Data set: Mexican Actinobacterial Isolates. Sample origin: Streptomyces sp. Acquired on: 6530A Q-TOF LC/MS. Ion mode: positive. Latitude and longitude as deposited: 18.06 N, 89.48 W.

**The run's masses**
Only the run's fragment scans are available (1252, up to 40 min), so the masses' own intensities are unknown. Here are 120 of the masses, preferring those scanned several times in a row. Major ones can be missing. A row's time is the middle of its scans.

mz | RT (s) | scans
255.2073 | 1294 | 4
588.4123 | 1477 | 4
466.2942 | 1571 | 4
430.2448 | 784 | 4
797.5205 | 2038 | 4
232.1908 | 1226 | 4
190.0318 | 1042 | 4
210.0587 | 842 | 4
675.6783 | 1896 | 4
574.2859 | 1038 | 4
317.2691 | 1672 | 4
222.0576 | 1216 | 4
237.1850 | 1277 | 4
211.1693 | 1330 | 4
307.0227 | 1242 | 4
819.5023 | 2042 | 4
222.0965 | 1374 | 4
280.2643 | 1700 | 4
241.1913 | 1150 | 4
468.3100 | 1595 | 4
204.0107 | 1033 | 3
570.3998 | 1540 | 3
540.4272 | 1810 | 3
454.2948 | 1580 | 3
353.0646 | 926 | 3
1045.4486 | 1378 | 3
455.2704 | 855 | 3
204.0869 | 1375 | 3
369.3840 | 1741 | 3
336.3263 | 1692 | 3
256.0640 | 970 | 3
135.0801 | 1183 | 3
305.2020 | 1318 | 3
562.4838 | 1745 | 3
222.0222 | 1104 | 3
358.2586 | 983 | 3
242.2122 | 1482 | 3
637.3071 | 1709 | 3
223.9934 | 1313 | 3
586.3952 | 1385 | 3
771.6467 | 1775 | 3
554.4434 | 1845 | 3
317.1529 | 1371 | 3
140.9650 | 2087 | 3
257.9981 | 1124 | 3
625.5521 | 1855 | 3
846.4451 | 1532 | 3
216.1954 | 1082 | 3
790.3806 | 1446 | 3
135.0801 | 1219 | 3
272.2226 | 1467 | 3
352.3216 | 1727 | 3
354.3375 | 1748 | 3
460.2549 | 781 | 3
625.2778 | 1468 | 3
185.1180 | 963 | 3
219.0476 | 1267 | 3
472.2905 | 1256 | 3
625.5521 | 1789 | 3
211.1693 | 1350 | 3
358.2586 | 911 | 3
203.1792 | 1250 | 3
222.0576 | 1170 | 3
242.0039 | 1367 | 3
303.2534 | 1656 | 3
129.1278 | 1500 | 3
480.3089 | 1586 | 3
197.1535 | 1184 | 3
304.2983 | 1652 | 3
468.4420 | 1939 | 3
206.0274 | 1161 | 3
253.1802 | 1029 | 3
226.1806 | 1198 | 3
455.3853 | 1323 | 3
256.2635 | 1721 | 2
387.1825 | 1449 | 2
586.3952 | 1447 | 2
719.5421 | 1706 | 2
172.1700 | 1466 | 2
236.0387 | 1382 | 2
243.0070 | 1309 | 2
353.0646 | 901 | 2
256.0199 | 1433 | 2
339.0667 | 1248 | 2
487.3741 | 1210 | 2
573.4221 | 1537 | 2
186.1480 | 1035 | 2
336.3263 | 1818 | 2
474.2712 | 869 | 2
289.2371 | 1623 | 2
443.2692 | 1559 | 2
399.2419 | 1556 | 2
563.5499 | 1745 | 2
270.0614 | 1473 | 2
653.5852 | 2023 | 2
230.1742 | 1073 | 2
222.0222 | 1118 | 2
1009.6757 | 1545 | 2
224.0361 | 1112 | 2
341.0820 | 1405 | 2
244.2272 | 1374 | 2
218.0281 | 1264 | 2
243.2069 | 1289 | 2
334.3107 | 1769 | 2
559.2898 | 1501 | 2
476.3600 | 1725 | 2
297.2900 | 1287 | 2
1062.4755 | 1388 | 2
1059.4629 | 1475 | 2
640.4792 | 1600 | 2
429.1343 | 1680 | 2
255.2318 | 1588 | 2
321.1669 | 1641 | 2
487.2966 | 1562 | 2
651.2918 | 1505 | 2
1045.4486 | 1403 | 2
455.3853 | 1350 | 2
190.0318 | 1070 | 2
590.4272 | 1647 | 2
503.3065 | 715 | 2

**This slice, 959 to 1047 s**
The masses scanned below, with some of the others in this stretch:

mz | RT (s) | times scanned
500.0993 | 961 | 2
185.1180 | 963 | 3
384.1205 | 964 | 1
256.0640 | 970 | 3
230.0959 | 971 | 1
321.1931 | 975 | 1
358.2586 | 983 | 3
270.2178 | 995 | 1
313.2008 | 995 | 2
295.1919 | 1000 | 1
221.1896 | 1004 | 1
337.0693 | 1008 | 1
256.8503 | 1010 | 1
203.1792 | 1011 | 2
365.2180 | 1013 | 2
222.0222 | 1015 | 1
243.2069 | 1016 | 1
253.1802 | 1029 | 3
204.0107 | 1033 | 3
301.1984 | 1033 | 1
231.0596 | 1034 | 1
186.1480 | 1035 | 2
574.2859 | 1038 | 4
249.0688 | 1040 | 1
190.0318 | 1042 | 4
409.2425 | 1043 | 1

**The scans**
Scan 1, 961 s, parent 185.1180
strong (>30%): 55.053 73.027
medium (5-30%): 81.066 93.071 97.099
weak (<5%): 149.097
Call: Ion C10H17O3+, likely [M+H]+ of C10H16O3; structure open. Estimated probability 0.94.
Ranked candidates for C10H18O4 [M+H-H2O]+: Sebacic acid, O=C(O)CCCCCCCCC(=O)O, p=0.10; none of these, p=0.90
Peak assignments: m/z 149.097 C10H13O+ (loss of 2 H2O); m/z 93.071 C7H9+ (loss of C3H8O3); m/z 73.027 C3H5O2+; m/z 55.053 C4H7+

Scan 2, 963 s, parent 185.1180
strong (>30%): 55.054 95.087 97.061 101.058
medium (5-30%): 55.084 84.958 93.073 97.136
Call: Ion formula probably C10H17O3+. Estimated probability 0.73.
Peak assignments: m/z 95.087 C7H11+ (loss of C3H6O3); m/z 55.054 C4H7+

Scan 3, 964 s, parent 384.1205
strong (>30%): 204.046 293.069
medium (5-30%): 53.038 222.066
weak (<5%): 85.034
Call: Candidate ion formulas, none certain: C19H18N3O6+ 0.27. Mass differences fit C6H10O5 to 222.066.

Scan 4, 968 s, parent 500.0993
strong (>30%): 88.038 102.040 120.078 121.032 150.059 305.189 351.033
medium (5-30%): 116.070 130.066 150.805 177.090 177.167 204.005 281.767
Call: Fragments with one fitting formula: 116.070 C5H10NO2+, 88.038 C3H6NO2+.

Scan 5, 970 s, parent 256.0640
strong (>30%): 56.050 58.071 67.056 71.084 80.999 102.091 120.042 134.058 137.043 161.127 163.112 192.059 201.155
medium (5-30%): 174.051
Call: Candidate ion formulas, none certain: C11H14NO4S+ 0.48. Fragments with one fitting formula: 71.084 C5H11+, 56.050 C3H6N+.

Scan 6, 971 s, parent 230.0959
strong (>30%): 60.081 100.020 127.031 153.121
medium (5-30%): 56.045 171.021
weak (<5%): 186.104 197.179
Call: [M]+ of C9H16N3O2S. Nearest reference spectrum Ergothioneine, C[N+](C)(C)C(Cc1c[nH]c(=S)[nH]1)C(=O)O; the fit is partial, so an isomer is as likely.
Peak assignments: m/z 186.104 C8H16N3S+ (loss of CO2); m/z 171.021 C6H7N2O2S+ (loss of C3H9N); m/z 127.031 C5H7N2S+; m/z 60.081 C3H10N+

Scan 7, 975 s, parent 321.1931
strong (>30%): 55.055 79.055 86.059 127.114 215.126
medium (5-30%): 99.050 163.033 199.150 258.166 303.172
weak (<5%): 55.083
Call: Ion formula probably C15H29O7+. A better scan would help confirm this. Estimated probability 0.59.
Ranked candidates for C15H28O7 [M+H]+: O=C(O)CCCCCCCC(=O)OCCOCCOCCO (in silico), p=0.07; O=C(CCCCCCCC(=O)OCCOCCO)OCCO (in silico), p=0.04; none of these, p=0.89
Peak assignments: m/z 215.126 C11H19O4+; m/z 79.055 C6H7+; m/z 55.055 C4H7+

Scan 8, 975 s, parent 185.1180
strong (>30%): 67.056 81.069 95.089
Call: Ion C10H17O3+, likely [M+H]+ of C10H16O3; structure open. Estimated probability 0.82.
Ranked candidates for C10H16O3 [M+H]+: cyclohexen-1-ylmethyl 2-hydroxypropanoate, CC(O)C(=O)OCC1=CCCCC1, p=0.15; none of these, p=0.85
Peak assignments: m/z 81.069 C6H9+; m/z 67.056 C5H7+

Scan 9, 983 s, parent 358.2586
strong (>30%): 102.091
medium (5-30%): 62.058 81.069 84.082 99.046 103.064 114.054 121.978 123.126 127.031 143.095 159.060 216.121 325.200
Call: Fragments with one fitting formula: 99.046 C5H7O2+, 84.082 C5H10N+.

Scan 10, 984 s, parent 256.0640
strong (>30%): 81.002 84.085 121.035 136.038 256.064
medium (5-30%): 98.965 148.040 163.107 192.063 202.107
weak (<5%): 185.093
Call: Candidate ion formulas, none certain: C11H14NO4S+ 0.31.

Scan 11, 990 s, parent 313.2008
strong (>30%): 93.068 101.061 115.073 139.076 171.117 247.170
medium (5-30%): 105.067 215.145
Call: Ion formula probably C17H29O5+. Estimated probability 0.63.
Ranked candidates for C17H28O5 [M+H]+: CCOCOC(=O)C1CC2CC(OC(=O)C(C)(C)CC)C1C2, p=0.46; none of these, p=0.54
Peak assignments: m/z 247.170 C16H23O2+; m/z 215.145 C15H19O+; m/z 171.117 C13H15+; m/z 139.076 C8H11O2+; m/z 101.061 C5H9O2+; m/z 93.068 C7H9+

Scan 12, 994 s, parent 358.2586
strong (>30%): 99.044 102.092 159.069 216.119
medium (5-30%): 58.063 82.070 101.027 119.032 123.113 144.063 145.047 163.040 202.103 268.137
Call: Fragments with one fitting formula: 58.063 C3H8N+.

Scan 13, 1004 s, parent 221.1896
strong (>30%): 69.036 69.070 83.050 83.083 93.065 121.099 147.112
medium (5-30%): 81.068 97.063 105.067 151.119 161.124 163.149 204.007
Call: Ion formula probably C15H25O+. Much of the strong signal is not assigned to this ion.

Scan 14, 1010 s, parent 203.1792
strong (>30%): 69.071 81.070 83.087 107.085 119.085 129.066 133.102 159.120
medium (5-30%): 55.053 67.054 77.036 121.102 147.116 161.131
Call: Composition C15H23+; not identified further. Estimated probability 1.00.
Peak assignments: m/z 161.131 C12H17+ (loss of C3H6); m/z 147.116 C11H15+ (loss of C4H8); m/z 133.102 C10H13+ (loss of C5H10); m/z 121.102 C9H13+ (loss of C6H10); m/z 119.085 C9H11+ (loss of C6H12); m/z 107.085 C8H11+ (loss of C7H12); m/z 83.087 C6H11+; m/z 81.070 C6H9+; m/z 69.071 C5H9+; m/z 67.054 C5H7+; m/z 55.053 C4H7+

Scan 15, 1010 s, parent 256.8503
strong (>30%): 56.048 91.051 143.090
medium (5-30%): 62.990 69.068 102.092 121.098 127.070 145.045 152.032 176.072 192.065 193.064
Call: Fragments with one fitting formula: 56.048 C3H6N+.

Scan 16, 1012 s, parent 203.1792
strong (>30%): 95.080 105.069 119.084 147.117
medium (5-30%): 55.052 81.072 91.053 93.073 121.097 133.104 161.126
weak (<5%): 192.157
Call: Composition C15H23+; not identified further. Estimated probability 1.00.
Peak assignments: m/z 147.117 C11H15+ (loss of C4H8); m/z 119.084 C9H11+ (loss of C6H12); m/z 105.069 C8H9+ (loss of C7H14); m/z 91.053 C7H7+

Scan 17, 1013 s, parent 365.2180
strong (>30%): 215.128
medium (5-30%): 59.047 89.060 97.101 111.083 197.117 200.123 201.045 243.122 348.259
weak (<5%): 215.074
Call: Fragments with one fitting formula: 97.101 C7H13+, 89.060 C4H9O2+, 59.047 C3H7O+.

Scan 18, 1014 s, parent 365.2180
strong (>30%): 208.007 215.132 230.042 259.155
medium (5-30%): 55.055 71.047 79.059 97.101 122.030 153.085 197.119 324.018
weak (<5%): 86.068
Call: Fragments with one fitting formula: 97.101 C7H13+, 55.055 C4H7+.

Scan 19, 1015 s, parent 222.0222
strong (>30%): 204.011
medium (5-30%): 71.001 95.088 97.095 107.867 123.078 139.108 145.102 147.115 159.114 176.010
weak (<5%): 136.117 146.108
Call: Candidate ion formulas, none certain: C10H8NO3S+ 0.11. Mass differences fit H2O to 204.011.

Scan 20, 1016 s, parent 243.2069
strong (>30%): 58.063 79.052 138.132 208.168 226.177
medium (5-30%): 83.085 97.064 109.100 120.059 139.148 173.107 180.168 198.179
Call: Mass differences fit H2O + NH3 to 208.168. Fragments with one fitting formula: 139.148 C10H19+, 83.085 C6H11+.

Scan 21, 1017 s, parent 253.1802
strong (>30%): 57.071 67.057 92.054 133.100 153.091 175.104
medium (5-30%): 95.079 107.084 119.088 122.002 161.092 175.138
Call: Ion formula probably C15H25O3+. Estimated probability 0.81.
Ranked candidates for C15H24O3 [M+H]+: CCC(C)C(=O)OCC1=CCC2CC1C2(C)CO (in silico), p=0.06; CC(C)(C)C(=O)OC1CC2C3CC(O)C(C3)C2C1, p=0.06; (5-hydroxy-2-adamantyl) 2-methylbutanoate, CCC(C)C(=O)OC1C2CC3CC1CC(O)(C3)C2, p=0.05; none of these, p=0.83
Peak assignments: m/z 153.091 C9H13O2+; m/z 133.100 C10H13+; m/z 107.084 C8H11+; m/z 57.071 C4H9+

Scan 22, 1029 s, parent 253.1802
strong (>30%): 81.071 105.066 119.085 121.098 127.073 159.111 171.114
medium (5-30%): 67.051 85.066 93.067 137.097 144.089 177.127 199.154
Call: Tentatively 7-methylidene-10-oxo-4-propan-2-ylundec-5-enoic acid, C=C(C=CC(CCC(=O)O)C(C)C)CCC(C)=O (C15H24O3, [M+H]+). Much of the strong signal is not assigned to this ion.

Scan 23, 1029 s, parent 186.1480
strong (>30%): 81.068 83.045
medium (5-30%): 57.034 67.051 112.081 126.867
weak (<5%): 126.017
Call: Ion formula probably C10H20NO2+. Estimated probability 0.84.
Peak assignments: m/z 81.068 C6H9+; m/z 57.034 C3H5O+

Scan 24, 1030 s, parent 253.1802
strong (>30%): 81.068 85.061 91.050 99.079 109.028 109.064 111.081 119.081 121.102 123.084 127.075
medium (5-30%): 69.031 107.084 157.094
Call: Ion C15H25O3+, likely [M+H]+ of C15H24O3; structure open. Estimated probability 0.74.
Peak assignments: m/z 127.075 C7H11O2+; m/z 121.102 C9H13+; m/z 111.081 C7H11O+; m/z 109.064 C7H9O+; m/z 109.028 C6H5O2+; m/z 107.084 C8H11+; m/z 99.079 C6H11O+; m/z 81.068 C6H9+

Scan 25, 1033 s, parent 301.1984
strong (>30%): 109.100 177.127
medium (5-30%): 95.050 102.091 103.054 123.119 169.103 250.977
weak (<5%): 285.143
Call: No annotation.

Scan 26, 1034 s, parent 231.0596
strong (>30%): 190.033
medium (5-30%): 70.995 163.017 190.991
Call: Ion formula probably C12H11N2OS+. This ion alone may not settle the call. Estimated probability 0.81.
Peak assignments: m/z 190.033 C10H8NOS+ (loss of C2H3N); m/z 70.995 C3H3S+

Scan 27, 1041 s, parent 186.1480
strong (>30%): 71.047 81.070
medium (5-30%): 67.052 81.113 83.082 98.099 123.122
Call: Ion formula probably C10H20NO2+. Much of the strong signal is not assigned to this ion.

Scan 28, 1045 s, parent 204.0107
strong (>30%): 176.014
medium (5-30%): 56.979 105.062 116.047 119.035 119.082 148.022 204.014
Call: Candidate ion formulas, none certain: C10H6NO2S+ 0.69. If C10H6NO2S+: fragment formulas: 176.014 C9H6NOS+, 148.022 C8H6NS+, 56.979 C2HS+. Mass differences fit CO to 176.014.

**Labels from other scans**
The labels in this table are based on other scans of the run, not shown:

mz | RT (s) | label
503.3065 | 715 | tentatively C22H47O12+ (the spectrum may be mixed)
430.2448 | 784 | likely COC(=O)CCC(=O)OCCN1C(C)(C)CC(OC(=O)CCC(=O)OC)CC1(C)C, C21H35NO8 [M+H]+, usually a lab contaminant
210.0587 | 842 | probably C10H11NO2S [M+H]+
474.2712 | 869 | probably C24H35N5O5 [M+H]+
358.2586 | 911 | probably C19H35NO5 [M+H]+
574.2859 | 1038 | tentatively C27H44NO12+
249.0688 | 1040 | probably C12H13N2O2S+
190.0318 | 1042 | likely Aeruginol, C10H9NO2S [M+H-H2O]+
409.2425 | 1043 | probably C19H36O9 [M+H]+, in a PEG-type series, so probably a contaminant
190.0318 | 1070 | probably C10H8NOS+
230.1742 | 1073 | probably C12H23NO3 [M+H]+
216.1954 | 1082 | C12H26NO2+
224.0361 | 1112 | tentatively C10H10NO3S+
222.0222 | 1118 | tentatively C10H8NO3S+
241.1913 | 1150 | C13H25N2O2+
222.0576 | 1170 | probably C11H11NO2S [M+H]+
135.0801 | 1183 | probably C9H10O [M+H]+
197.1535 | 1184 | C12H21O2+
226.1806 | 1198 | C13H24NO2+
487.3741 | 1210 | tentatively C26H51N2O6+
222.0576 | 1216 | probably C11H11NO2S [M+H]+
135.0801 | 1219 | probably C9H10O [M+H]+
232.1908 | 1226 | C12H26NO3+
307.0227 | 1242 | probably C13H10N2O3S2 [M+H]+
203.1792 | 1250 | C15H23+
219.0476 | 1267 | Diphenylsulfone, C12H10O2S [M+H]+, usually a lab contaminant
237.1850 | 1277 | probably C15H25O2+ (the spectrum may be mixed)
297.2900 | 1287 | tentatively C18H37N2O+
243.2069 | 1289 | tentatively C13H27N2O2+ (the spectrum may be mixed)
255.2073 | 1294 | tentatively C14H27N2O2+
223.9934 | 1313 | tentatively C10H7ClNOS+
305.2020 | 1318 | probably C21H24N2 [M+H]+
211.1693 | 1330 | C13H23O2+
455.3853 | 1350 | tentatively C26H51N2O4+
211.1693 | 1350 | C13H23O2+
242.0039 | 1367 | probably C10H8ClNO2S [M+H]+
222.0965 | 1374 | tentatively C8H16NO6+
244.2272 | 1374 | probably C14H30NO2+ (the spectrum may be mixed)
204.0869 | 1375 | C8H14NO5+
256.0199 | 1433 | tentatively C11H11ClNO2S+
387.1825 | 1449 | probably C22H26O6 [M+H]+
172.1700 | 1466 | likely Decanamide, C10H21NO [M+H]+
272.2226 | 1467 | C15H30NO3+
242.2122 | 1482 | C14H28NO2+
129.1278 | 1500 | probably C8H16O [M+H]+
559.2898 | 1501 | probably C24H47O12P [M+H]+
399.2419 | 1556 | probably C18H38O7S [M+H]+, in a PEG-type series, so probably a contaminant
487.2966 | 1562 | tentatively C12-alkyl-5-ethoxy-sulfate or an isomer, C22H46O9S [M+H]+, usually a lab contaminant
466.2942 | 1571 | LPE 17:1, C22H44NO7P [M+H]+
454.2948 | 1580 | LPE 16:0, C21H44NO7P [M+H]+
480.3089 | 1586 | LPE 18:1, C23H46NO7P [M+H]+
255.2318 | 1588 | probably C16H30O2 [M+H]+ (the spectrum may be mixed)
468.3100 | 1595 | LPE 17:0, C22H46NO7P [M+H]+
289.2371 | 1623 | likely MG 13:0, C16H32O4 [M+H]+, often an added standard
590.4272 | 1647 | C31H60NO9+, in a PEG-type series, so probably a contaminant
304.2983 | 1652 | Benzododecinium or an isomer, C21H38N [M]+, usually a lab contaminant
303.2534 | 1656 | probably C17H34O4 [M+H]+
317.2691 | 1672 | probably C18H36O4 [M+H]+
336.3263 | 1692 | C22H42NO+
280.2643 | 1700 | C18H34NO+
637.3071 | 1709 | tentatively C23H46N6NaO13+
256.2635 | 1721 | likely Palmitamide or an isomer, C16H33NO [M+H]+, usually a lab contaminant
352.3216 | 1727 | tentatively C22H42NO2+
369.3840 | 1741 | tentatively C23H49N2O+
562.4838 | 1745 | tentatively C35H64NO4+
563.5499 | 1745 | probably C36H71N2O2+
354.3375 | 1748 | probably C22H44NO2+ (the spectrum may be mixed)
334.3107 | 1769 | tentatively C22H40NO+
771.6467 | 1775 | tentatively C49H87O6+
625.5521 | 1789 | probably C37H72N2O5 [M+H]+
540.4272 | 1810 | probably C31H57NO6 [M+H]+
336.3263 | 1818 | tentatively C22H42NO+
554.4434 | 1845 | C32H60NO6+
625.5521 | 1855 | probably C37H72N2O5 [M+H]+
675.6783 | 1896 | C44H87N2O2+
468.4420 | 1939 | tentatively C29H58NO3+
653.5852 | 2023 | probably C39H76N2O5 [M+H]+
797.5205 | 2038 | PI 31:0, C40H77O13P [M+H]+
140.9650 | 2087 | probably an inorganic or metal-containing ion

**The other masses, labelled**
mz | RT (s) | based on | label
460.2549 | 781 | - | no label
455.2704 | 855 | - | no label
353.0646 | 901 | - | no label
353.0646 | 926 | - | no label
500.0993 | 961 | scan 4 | no label
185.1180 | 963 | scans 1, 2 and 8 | probably C10H16O3 [M+H]+
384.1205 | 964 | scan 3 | no label
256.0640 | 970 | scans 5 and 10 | no label
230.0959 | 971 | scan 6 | tentatively Ergothioneine or an isomer, C9H16N3O2S [M]+
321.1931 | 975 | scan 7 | tentatively C15H29O7+, in a PEG-type series, so probably a contaminant
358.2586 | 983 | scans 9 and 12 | no label
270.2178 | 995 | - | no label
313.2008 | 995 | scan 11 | tentatively C17H29O5+
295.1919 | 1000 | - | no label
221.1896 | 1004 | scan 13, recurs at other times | tentatively C15H25O+ (the spectrum may be mixed) (perhaps background, or a peak's tail)
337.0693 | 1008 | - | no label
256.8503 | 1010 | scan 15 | no label
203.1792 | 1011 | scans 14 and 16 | C15H23+
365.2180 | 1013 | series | likely an ethoxylated polymer, in a series with steps of C2H4O
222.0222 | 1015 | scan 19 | no label
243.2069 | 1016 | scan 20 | no label
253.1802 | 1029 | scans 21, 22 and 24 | tentatively 7-methylidene-10-oxo-4-propan-2-ylundec-5-enoic acid, C15H24O3 [M+H]+ (the spectrum may be mixed)
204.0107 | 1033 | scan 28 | no label
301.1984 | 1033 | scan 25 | no label
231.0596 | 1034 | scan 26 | tentatively C12H11N2OS+
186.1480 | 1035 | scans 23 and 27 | tentatively C10H20NO2+
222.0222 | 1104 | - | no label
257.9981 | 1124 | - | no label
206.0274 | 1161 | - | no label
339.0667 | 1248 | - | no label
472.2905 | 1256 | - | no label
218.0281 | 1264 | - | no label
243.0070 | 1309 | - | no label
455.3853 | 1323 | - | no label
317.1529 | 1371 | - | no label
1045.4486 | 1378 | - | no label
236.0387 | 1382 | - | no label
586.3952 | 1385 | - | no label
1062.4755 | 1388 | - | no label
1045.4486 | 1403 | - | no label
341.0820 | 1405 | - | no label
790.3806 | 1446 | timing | probably [2M+NH4]+ of the molecule that gives 387.1825 (C22H26O6)
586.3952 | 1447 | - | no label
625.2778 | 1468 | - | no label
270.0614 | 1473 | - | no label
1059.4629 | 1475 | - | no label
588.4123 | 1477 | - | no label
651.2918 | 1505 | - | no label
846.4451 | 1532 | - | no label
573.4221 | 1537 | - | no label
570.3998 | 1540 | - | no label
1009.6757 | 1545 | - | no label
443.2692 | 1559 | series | likely an ethoxylated polymer, in a series with steps of C2H4O
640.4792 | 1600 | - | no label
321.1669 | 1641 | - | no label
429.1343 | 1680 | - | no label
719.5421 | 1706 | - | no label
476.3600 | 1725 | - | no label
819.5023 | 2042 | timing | probably [M+Na]+ of the molecule that gives 797.5205 (PI 31:0)

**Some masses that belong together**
- At 1449 s, 2 masses probably come from one molecule, C22H26O6: 387.1825 [M+H]+ and 790.3806 [2M+NH4]+.
- At 2038 s, 2 masses probably come from one molecule, PI 31:0 (C40H77O13P): 797.5205 [M+H]+ and 819.5023 [M+Na]+.